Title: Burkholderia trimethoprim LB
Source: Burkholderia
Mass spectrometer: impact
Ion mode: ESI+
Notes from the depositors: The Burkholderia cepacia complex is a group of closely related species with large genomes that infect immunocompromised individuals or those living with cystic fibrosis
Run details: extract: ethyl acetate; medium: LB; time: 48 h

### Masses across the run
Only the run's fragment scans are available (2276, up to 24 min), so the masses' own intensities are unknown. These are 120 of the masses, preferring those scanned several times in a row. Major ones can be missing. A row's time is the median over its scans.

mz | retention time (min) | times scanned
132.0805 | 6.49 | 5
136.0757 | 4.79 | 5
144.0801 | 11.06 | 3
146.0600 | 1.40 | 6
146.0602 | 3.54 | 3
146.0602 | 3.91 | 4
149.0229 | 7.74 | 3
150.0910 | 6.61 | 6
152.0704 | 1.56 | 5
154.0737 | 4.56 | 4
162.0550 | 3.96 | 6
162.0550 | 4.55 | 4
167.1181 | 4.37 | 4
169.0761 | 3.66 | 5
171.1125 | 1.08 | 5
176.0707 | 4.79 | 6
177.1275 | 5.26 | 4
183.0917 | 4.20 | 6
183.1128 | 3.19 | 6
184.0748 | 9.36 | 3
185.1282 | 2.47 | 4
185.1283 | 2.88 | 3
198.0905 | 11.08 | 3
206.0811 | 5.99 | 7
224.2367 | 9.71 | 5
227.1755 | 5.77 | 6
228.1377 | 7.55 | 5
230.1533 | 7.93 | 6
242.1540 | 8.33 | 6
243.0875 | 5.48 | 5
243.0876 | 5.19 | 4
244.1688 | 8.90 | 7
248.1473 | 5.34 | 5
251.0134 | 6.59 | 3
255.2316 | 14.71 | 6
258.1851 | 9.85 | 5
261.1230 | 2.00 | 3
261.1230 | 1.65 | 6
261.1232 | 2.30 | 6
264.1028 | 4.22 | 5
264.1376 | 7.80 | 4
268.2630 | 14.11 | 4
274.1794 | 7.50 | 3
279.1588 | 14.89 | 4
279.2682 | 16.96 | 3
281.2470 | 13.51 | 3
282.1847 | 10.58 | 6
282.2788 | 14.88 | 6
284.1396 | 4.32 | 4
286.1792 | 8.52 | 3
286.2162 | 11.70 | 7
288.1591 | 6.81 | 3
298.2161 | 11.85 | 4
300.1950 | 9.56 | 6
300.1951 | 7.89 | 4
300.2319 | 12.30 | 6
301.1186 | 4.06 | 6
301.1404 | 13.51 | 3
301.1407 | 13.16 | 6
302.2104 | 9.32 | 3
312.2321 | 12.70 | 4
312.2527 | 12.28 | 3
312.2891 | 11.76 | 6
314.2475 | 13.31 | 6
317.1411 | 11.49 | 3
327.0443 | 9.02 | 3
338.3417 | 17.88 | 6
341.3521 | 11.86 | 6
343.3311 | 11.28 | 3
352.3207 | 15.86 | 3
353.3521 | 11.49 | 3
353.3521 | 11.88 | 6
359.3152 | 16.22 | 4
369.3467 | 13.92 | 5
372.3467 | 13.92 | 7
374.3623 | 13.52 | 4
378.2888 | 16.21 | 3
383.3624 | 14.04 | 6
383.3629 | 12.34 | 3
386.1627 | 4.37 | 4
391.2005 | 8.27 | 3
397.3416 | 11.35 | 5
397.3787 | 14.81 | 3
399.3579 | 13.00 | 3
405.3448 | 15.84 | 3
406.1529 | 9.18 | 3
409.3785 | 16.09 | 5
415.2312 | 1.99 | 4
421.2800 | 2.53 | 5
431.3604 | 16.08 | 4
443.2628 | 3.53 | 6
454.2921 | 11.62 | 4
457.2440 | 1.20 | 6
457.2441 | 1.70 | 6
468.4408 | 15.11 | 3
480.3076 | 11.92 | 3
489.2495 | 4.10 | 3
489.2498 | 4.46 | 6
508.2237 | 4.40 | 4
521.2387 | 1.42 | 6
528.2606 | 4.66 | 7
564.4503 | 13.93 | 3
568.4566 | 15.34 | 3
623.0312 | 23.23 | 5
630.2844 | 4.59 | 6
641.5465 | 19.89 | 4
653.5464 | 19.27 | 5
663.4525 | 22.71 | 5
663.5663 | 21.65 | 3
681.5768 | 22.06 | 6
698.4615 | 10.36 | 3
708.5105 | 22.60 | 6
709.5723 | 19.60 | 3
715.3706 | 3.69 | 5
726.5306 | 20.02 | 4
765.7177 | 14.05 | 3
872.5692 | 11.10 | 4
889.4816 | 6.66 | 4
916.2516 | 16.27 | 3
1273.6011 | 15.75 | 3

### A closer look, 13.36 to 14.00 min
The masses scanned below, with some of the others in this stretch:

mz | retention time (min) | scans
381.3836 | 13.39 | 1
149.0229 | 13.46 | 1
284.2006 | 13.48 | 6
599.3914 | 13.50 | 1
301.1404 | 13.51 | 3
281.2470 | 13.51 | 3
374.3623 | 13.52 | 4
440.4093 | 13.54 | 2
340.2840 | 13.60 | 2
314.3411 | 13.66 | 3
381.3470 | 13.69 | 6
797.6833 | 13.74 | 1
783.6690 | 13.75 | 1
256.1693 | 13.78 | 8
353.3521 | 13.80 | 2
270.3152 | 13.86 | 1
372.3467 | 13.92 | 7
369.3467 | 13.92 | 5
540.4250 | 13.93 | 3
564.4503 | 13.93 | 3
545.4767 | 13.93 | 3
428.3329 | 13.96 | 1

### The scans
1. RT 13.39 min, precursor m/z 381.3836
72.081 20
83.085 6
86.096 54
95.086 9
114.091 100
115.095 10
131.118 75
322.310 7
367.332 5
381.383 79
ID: Ion formula probably C24H49N2O+. (p = 0.74).
Assigned peaks: 72.081 C4H10N+ | 83.085 C6H11+ | 86.096 C5H12N+ | 95.086 C7H11+ | 114.091 C6H12NO+ | 131.118 C6H15N2O+ | 322.310 C21H40NO+ loss of C3H9N | 381.383 C24H49N2O+ precursor

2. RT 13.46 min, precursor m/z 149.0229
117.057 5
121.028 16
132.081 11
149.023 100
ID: Composition C8H5O3+; not identified further.

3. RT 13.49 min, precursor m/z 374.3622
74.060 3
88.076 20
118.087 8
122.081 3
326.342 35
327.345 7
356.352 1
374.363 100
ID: [M+H]+ of C22H47NO3; a weak lead is N,N-bis(2-hydroxyethyl)octadecan-1-amine oxide, CCCCCCCCCCCCCCCCCC[N+]([O-])(CCO)CCO or something close to it. (p = 0.57). Likely class: Organonitrogen compounds.
Assigned peaks: 74.060 C3H8NO+ | 88.076 C4H10NO+ | 118.087 C5H12NO2+ | 122.081 C4H12NO3+ | 326.342 C21H44NO+ loss of CH4O2 | 356.352 C22H46NO2+ loss of H2O | 374.363 C22H48NO3+ precursor

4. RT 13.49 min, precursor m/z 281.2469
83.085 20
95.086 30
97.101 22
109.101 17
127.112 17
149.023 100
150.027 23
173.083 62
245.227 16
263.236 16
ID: Ion formula probably C18H33O2+. This spectrum alone may not be enough to confirm it. Much of the strong signal is not assigned to this ion.

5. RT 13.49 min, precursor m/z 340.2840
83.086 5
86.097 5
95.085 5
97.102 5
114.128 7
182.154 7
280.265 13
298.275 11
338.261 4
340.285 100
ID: C20H38NO3+; most likely C20H37NO3 as [M+H]+. No structure assigned. (p = 0.70).
Assigned peaks: 83.086 C6H11+ | 86.097 C5H12N+ | 95.085 C7H11+ | 97.102 C7H13+ | 114.128 C7H16N+ | 182.154 C11H20NO+ loss of C9H18O2 | 298.275 C18H36NO2+ loss of C2H2O | 340.285 C20H38NO3+ precursor

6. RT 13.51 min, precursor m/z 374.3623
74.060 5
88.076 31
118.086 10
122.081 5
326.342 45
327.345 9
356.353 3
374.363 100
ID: [M+H]+ of C22H47NO3; a weak lead is N,N-bis(2-hydroxyethyl)octadecan-1-amine oxide, CCCCCCCCCCCCCCCCCC[N+]([O-])(CCO)CCO or something close to it. (p = 0.58). Likely class: Organonitrogen compounds.
Assigned peaks: 74.060 C3H8NO+ | 88.076 C4H10NO+ | 118.086 C5H12NO2+ | 122.081 C4H12NO3+ | 326.342 C21H44NO+ loss of CH4O2 | 356.353 C22H46NO2+ loss of H2O | 374.363 C22H48NO3+ precursor

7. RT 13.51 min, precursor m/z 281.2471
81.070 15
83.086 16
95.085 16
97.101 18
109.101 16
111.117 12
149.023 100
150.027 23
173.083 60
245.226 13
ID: Ion formula probably C18H33O2+. Another ion of the same compound would help confirm this. Much of the strong signal is not assigned to this ion.

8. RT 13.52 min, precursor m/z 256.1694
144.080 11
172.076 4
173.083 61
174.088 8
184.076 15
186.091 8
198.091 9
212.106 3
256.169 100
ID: Neutral formula C17H21NO ([M+H]+); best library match 2-(2-Heptenyl)-3-methyl-4-quinolinol, SMILES CCCCC=CCc1[nH]c2ccccc2c(=O)c1C.
Assigned peaks: 144.080 C10H10N+ loss of C7H12O | 172.076 C11H10NO+ from *Cc1[nH]c2ccccc2c(=O)c1C | 173.083 C11H11NO+• | 184.076 C12H10NO+ loss of C5H12 | 186.091 C12H12NO+ loss of C5H10 | 198.091 C13H12NO+ from *C=CCc1[nH]c2ccccc2c(=O)c1C | 212.106 C14H14NO+ loss of C3H8 | 256.169 C17H22NO+ precursor

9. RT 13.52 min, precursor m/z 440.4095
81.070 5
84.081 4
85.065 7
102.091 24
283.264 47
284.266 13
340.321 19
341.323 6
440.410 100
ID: C27H54NO3+; most likely C27H53NO3 as [M+H]+. No structure assigned. (p = 0.93). Likely class: Fatty Acyls.
Assigned peaks: 81.070 C6H9+ | 84.081 C5H10N+ | 85.065 C5H9O+ | 102.091 C5H12NO+ | 283.264 C18H35O2+ loss of C9H19NO | 340.321 C21H42NO2+ loss of C6H12O | 440.410 C27H54NO3+ precursor
Ranked candidates for C27H53NO3 [M+H]+: CCCCCCCCCCCCCCCC(=O)OCCN1C(C)(C)CC(O)CC1(C)C (in silico) (0.21) | none of these (0.79)

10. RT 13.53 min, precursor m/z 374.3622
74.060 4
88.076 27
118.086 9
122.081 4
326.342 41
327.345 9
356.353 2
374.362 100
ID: [M+H]+ of C22H47NO3; a weak lead is N,N-bis(2-hydroxyethyl)octadecan-1-amine oxide, CCCCCCCCCCCCCCCCCC[N+]([O-])(CCO)CCO or something close to it. (p = 0.58). Likely class: Organonitrogen compounds.
Assigned peaks: 74.060 C3H8NO+ | 88.076 C4H10NO+ | 118.086 C5H12NO2+ | 122.081 C4H12NO3+ | 326.342 C21H44NO+ loss of CH4O2 | 356.353 C22H46NO2+ loss of H2O | 374.362 C22H48NO3+ precursor

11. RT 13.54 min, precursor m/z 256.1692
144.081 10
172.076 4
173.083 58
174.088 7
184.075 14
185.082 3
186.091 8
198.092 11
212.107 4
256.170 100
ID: Neutral formula C17H21NO ([M+H]+); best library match 2-(2-Heptenyl)-3-methyl-4-quinolinol, SMILES c1cccc2[nH]c(CC=CCCCC)c(C)c(=O)c12.
Assigned peaks: 144.081 C10H10N+ loss of C7H12O | 172.076 C11H10NO+ from *Cc1[nH]c2ccccc2c(=O)c1C | 173.083 C11H11NO+• | 184.075 C12H10NO+ loss of C5H12 | 186.091 C12H12NO+ loss of C5H10 | 198.092 C13H12NO+ from *C=CCc1[nH]c2ccccc2c(=O)c1C | 212.107 C14H14NO+ loss of C3H8 | 256.170 C17H22NO+ precursor

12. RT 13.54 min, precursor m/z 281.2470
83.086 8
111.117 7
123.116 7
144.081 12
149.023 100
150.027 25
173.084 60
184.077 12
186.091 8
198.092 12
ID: By mass alone: 123.116 C9H15+, 111.117 C8H15+, 83.086 C6H11+. No formula scored well. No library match.

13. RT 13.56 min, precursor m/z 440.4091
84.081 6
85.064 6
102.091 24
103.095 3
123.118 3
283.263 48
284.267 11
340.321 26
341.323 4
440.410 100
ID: C27H54NO3+; most likely C27H53NO3 as [M+H]+. No structure assigned. (p = 0.94). Likely class: Fatty Acyls.
Assigned peaks: 84.081 C5H10N+ | 85.064 C5H9O+ | 102.091 C5H12NO+ | 123.118 C9H15+ | 283.263 C18H35O2+ loss of C9H19NO | 340.321 C21H42NO2+ loss of C6H12O | 440.410 C27H54NO3+ precursor
Ranked candidates for C27H53NO3 [M+H]+: CCCCCCCCCCCCCCCC(=O)OCCN1C(C)(C)CC(O)CC1(C)C (in silico) (0.21) | none of these (0.79)

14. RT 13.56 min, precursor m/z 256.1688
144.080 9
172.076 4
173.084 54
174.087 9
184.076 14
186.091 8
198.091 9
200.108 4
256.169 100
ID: Neutral formula C17H21NO ([M+H]+); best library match 2-(2-Heptenyl)-3-methyl-4-quinolinol, SMILES CCCCC=CCc1[nH]c2ccccc2c(=O)c1C. Belongs to Quinolines and derivatives.
Assigned peaks: 144.080 C10H10N+ loss of C7H12O | 172.076 C11H10NO+ from *Cc1[nH]c2ccccc2c(=O)c1C | 173.084 C11H11NO+• | 184.076 C12H10NO+ loss of C5H12 | 186.091 C12H12NO+ loss of C5H10 | 198.091 C13H12NO+ from *C=CCc1[nH]c2ccccc2c(=O)c1C | 200.108 C13H14NO+ from *C=CCc1[nH]c2ccccc2c(=O)c1C | 256.169 C17H22NO+ precursor

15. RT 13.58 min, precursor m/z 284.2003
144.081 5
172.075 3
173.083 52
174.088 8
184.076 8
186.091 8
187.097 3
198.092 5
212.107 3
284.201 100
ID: Tentatively 3-methyl-2-[(E)-non-2-enyl]-1H-quinolin-4-one, CCCCCCC=CCc1[nH]c2ccccc2c(=O)c1C (C19H25NO, [M+H]+). (p = 0.62). Likely class: Quinolines and derivatives.
Assigned peaks: 144.081 C10H10N+ loss of C9H16O | 172.075 C11H10NO+ loss of C8H16 | 173.083 C11H11NO+• | 184.076 C12H10NO+ loss of C7H16 | 186.091 C12H12NO+ loss of C7H14 | 198.092 C13H12NO+ loss of C6H14 | 212.107 C14H14NO+ loss of C5H12 | 284.201 C19H26NO+ precursor
Ranked candidates for C19H25NO [M+H]+: 3-methyl-2-[(E)-non-2-enyl]-1H-quinolin-4-one, CCCCCCC=CCc1[nH]c2ccccc2c(=O)c1C (0.62) | 2-methyl-3-[(Z)-non-2-enyl]-1H-quinolin-4-one, CCCCCCC=CCc1c(C)[nH]c2ccccc2c1=O (0.06) | none of these (0.32)

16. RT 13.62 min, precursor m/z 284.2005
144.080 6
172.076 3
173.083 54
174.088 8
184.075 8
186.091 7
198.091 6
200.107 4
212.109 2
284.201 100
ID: Tentatively 3-methyl-2-[(E)-non-2-enyl]-1H-quinolin-4-one, CCCCCCC=CCc1[nH]c2ccccc2c(=O)c1C (C19H25NO, [M+H]+). (p = 0.62). Likely class: Quinolines and derivatives.
Assigned peaks: 144.080 C10H10N+ loss of C9H16O | 172.076 C11H10NO+ loss of C8H16 | 173.083 C11H11NO+• | 184.075 C12H10NO+ loss of C7H16 | 186.091 C12H12NO+ loss of C7H14 | 198.091 C13H12NO+ loss of C6H14 | 200.107 C13H14NO+ loss of C6H12 | 284.201 C19H26NO+ precursor
Ranked candidates for C19H25NO [M+H]+: 3-methyl-2-[(E)-non-2-enyl]-1H-quinolin-4-one, CCCCCCC=CCc1[nH]c2ccccc2c(=O)c1C (0.62) | 2-methyl-3-[(Z)-non-2-enyl]-1H-quinolin-4-one, CCCCCCC=CCc1c(C)[nH]c2ccccc2c1=O (0.06) | none of these (0.32)

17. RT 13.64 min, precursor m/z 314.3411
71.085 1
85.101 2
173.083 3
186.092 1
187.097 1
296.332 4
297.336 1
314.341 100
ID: C20H44NO+; most likely C20H43NO as [M+H]+. No structure assigned. (p = 0.87).
Assigned peaks: 71.085 C5H11+ | 85.101 C6H13+ | 296.332 C20H42N+ loss of H2O | 314.341 C20H44NO+ precursor

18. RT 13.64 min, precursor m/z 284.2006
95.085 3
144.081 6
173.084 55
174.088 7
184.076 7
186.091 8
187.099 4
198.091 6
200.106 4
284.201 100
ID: Tentatively 3-methyl-2-[(E)-non-2-enyl]-1H-quinolin-4-one, CCCCCCC=CCc1[nH]c2ccccc2c(=O)c1C (C19H25NO, [M+H]+). (p = 0.62). Likely class: Quinolines and derivatives.
Assigned peaks: 95.085 C7H11+ loss of C12H15NO | 144.081 C10H10N+ loss of C9H16O | 173.084 C11H11NO+• | 184.076 C12H10NO+ loss of C7H16 | 186.091 C12H12NO+ loss of C7H14 | 198.091 C13H12NO+ loss of C6H14 | 200.106 C13H14NO+ loss of C6H12 | 284.201 C19H26NO+ precursor
Ranked candidates for C19H25NO [M+H]+: 3-methyl-2-[(E)-non-2-enyl]-1H-quinolin-4-one, CCCCCCC=CCc1[nH]c2ccccc2c(=O)c1C (0.62) | 2-methyl-3-[(Z)-non-2-enyl]-1H-quinolin-4-one, CCCCCCC=CCc1c(C)[nH]c2ccccc2c1=O (0.06) | none of these (0.32)

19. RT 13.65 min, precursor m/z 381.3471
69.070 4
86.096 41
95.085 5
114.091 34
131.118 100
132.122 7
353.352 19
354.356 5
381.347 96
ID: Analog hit: FA 17:1 amide of leucine | [M+H]+ | delta -0.9840 | +HN -O. Ion C23H45N2O2+, neutral C23H44N2O2. The formula is firmer than the structure.
Assigned peaks: 86.096 C5H12N+ | 95.085 C7H11+ | 131.118 C6H15N2O+ | 381.347 C23H45N2O2+ precursor

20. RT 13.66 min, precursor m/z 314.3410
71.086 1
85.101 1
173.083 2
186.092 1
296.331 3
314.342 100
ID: C20H44NO+; most likely C20H43NO as [M+H]+. No structure assigned. (p = 0.87).
Assigned peaks: 71.086 C5H11+ | 85.101 C6H13+ | 296.331 C20H42N+ loss of H2O | 314.342 C20H44NO+ precursor

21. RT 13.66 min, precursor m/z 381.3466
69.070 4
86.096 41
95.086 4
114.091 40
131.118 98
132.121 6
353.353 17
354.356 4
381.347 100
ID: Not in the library, but it fragments like FA 17:1 amide of leucine offset by -0.9840 = +HN -O. Ion C23H45N2O2+, neutral C23H44N2O2. The formula is firmer than the structure.
Assigned peaks: 86.096 C5H12N+ | 95.086 C7H11+ | 131.118 C6H15N2O+ | 381.347 C23H45N2O2+ precursor

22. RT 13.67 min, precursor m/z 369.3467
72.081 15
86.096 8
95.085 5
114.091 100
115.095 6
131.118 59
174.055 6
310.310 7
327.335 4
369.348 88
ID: [M+H]+ of C22H44N2O2; a weak lead is CCCCCCCCCCCCCCCC(=O)NCCCCNC(C)=O or something close to it. The candidate was generated in silico. (p = 0.78). Likely class: Carboximidic acids and derivatives.
Assigned peaks: 72.081 C4H10N+ | 86.096 C5H12N+ | 95.085 C7H11+ | 114.091 C6H12NO+ | 131.118 C6H15N2O+ | 310.310 C20H40NO+ loss of C2H5NO | 327.335 C20H43N2O+ loss of C2H2O | 369.348 C22H45N2O2+ precursor

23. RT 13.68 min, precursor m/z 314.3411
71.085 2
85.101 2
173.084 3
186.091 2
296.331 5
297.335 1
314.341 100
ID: C20H44NO+; most likely C20H43NO as [M+H]+. No structure assigned. (p = 0.87).
Assigned peaks: 71.085 C5H11+ | 85.101 C6H13+ | 296.331 C20H42N+ loss of H2O | 314.341 C20H44NO+ precursor

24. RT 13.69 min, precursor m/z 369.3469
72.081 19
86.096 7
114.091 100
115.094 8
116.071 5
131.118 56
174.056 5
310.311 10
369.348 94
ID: [M+H]+ of C22H44N2O2; a weak lead is CCCCCCCCCCCCCCCC(=O)NCCCCNC(C)=O or something close to it. The candidate was generated in silico. (p = 0.78).
Assigned peaks: 72.081 C4H10N+ | 86.096 C5H12N+ | 114.091 C6H12NO+ | 116.071 C5H10NO2+ | 131.118 C6H15N2O+ | 310.311 C20H40NO+ loss of C2H5NO | 369.348 C22H45N2O2+ precursor

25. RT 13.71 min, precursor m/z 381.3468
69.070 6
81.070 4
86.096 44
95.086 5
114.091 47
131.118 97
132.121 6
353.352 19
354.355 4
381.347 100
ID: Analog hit: FA 17:1 amide of leucine | [M+H]+ | delta -0.9840 | +HN -O. That gives C23H44N2O2 ([M+H]+). The link is tentative.
Assigned peaks: 81.070 C6H9+ | 86.096 C5H12N+ | 95.086 C7H11+ | 131.118 C6H15N2O+ | 381.347 C23H45N2O2+ precursor

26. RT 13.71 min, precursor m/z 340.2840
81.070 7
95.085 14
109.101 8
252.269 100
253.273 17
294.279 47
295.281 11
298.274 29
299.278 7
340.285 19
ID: [M+H]+ of C20H37NO3; a weak lead is 2-acetamidooctadec-9-enoic acid, CCCCCCCCC=CCCCCCCC(NC(C)=O)C(=O)O or something close to it. (p = 0.60).
Assigned peaks: 81.070 C6H9+ | 95.085 C7H11+ | 109.101 C8H13+ | 252.269 C17H34N+ loss of C3H4O3 | 294.279 C19H36NO+ loss of CH2O2 | 298.274 C18H36NO2+ loss of C2H2O | 340.285 C20H38NO3+ precursor

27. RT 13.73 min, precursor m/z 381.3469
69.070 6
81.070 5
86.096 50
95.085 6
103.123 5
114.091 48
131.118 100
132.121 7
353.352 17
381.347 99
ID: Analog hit: FA 17:1 amide of leucine | [M+H]+ | delta -0.9840 | +HN -O. Formula C23H44N2O2, [M+H]+. Reads as O replaced by NH (such as acid to amide). The scaffold is a hypothesis.
Assigned peaks: 81.070 C6H9+ | 86.096 C5H12N+ | 95.085 C7H11+ | 131.118 C6H15N2O+ | 381.347 C23H45N2O2+ precursor

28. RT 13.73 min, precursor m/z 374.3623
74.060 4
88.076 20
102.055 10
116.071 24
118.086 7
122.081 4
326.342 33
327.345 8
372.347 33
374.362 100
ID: C22H48NO3+; most likely C22H47NO3 as [M+H]+. No structure assigned. (p = 0.70).
Assigned peaks: 74.060 C3H8NO+ | 88.076 C4H10NO+ | 102.055 C4H8NO2+ | 116.071 C5H10NO2+ | 118.086 C5H12NO2+ | 122.081 C4H12NO3+ | 326.342 C21H44NO+ loss of CH4O2 | 374.362 C22H48NO3+ precursor
Ranked candidates for C22H47NO3 [M+H]+: N,N-bis(2-hydroxyethyl)octadecan-1-amine oxide, CCCCCCCCCCCCCCCCCC[N+]([O-])(CCO)CCO (0.14) | none of these (0.86)

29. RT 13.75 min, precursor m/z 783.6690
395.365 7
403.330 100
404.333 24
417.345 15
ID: Comes out with scan 19, and the two masses fit one molecule, C23H44N2O2, as [M+H]+ there and [2M+Na]+ here. The ion is then C46H88N4NaO4+.

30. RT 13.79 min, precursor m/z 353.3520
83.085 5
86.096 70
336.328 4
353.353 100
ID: C22H45N2O+; most likely C22H44N2O as [M+H]+. No structure assigned. (p = 0.81).
Assigned peaks: 83.085 C6H11+ | 86.096 C5H12N+ | 353.353 C22H45N2O+ precursor

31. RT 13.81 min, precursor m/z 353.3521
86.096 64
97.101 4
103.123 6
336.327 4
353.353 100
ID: C22H45N2O+; most likely C22H44N2O as [M+H]+. No structure assigned. (p = 0.94).
Assigned peaks: 86.096 C5H12N+ | 97.101 C7H13+ | 103.123 C5H15N2+ | 336.327 C22H42NO+ loss of NH3 | 353.353 C22H45N2O+ precursor

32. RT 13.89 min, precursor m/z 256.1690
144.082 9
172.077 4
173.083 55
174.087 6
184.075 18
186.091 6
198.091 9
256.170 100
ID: Tentative formulas, best first: C17H22NO+, score 0.92. If right, neutral C17H21NO, [M+H]+. If C17H22NO+: assigned product ions: 198.091 C13H12NO+, 186.091 C12H12NO+, 184.075 C12H10NO+. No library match.

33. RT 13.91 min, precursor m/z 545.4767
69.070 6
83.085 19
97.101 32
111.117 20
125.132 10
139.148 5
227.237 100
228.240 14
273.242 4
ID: Ion formula probably C32H65O6+. Another ion of the same compound would help confirm this. (p = 0.82).
Assigned peaks: 69.070 C5H9+ | 83.085 C6H11+ | 97.101 C7H13+ | 111.117 C8H15+ | 125.132 C9H17+ | 139.148 C10H19+ | 227.237 C15H31O+ | 273.242 C16H33O3+

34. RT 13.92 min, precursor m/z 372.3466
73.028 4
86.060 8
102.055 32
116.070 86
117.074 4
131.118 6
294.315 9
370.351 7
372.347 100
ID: C22H46NO3+; most likely C22H45NO3 as [M+H]+. No structure assigned. (p = 0.95).
Assigned peaks: 73.028 C3H5O2+ | 86.060 C4H8NO+ | 102.055 C4H8NO2+ | 116.070 C5H10NO2+ | 294.315 C20H40N+ loss of C2H6O3 | 372.347 C22H46NO3+ precursor
Ranked candidates for C22H45NO3 [M+H]+: CCCCCCCCCCCCCCCCCCNC(C(=O)O)C(C)O (0.36) | CCCCCCCCCCCCCCCCCC[N+](C)([O-])CCC(=O)O (in silico) (0.03) | none of these (0.61)

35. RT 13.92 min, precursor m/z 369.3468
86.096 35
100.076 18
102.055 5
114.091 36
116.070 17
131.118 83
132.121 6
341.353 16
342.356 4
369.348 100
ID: C22H45N2O2+; most likely C22H44N2O2 as [M+H]+. No structure assigned. (p = 0.89).
Assigned peaks: 86.096 C5H12N+ | 100.076 C5H10NO+ | 102.055 C4H8NO2+ | 114.091 C6H12NO+ | 116.070 C5H10NO2+ | 131.118 C6H15N2O+ | 341.353 C21H45N2O+ loss of CO | 369.348 C22H45N2O2+ precursor
Ranked candidates for C22H44N2O2 [M+H]+: N-[(2S)-1-amino-4-methyl-1-oxopentan-2-yl]hexadecanamide, CCCCCCCCCCCCCCCC(=O)NC(CC(C)C)C(N)=O (0.08) | CCCCCCCCCCCCCCCC(=O)NCCCCCNC=O (in silico) (0.07) | none of these (0.85)

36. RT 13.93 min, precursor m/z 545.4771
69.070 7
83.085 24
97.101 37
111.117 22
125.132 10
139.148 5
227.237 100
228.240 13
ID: Ion formula probably C32H65O6+. Another ion of the same compound would help confirm this. (p = 0.78).
Assigned peaks: 69.070 C5H9+ | 83.085 C6H11+ | 97.101 C7H13+ | 111.117 C8H15+ | 125.132 C9H17+ | 139.148 C10H19+ | 227.237 C15H31O+

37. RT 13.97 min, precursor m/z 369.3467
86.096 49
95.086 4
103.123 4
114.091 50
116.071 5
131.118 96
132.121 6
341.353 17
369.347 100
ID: Level 3: related to the [M+H]+ ion of Leu-C16:0, CCCCCCCCCCCCCCCC(=O)NC(CC(C)C)C(=O)O, with +HN -O (-0.9840 Da). Formula C22H44N2O2, [M+H]+. The formula is firmer than the structure.
Assigned peaks: 86.096 C5H12N+ | 95.086 C7H11+ | 131.118 C6H15N2O+ | 369.347 C22H45N2O2+ precursor

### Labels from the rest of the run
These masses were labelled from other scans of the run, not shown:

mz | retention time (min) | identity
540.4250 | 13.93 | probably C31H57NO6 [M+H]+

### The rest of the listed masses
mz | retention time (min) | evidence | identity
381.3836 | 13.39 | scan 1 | tentatively C24H49N2O+
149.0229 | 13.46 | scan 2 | probably C8H5O3+
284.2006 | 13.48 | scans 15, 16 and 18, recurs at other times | tentatively 3-methyl-2-[(E)-non-2-enyl]-1H-quinolin-4-one, C19H25NO [M+H]+ (perhaps background, or a peak's tail)
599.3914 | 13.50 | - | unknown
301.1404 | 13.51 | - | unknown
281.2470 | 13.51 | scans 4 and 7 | tentatively C18H33O2+ (the spectrum may be mixed)
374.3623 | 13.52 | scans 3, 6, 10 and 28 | tentatively N,N-bis(2-hydroxyethyl)octadecan-1-amine oxide or an isomer, C22H47NO3 [M+H]+, usually a lab contaminant
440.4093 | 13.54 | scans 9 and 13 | probably C27H53NO3 [M+H]+
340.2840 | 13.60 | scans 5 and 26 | tentatively 2-acetamidooctadec-9-enoic acid or an isomer, C20H37NO3 [M+H]+
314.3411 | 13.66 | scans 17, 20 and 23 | probably C20H43NO [M+H]+
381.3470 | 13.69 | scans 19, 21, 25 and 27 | probably C23H44N2O2 [M+H]+
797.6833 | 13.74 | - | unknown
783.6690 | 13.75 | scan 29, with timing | probably [2M+Na]+ of the molecule that gives 381.3470 (C23H44N2O2)
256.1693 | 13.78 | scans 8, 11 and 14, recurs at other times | putatively 2-(2-Heptenyl)-3-methyl-4-quinolinol, C17H21NO [M+H]+ (perhaps background, or a peak's tail)
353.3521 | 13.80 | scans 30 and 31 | probably C22H44N2O [M+H]+
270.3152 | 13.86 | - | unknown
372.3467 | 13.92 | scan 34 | probably C22H45NO3 [M+H]+
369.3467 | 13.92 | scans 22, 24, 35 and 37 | tentatively CCCCCCCCCCCCCCCC(=O)NCCCCNC(C)=O or an isomer, C22H44N2O2 [M+H]+
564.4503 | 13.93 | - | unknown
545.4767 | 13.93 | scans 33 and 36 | tentatively C32H65O6+
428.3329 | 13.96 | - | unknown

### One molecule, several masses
- At 13.69 min, 2 masses probably come from one molecule, C23H44N2O2: 381.3470 [M+H]+ and 783.6690 [2M+Na]+.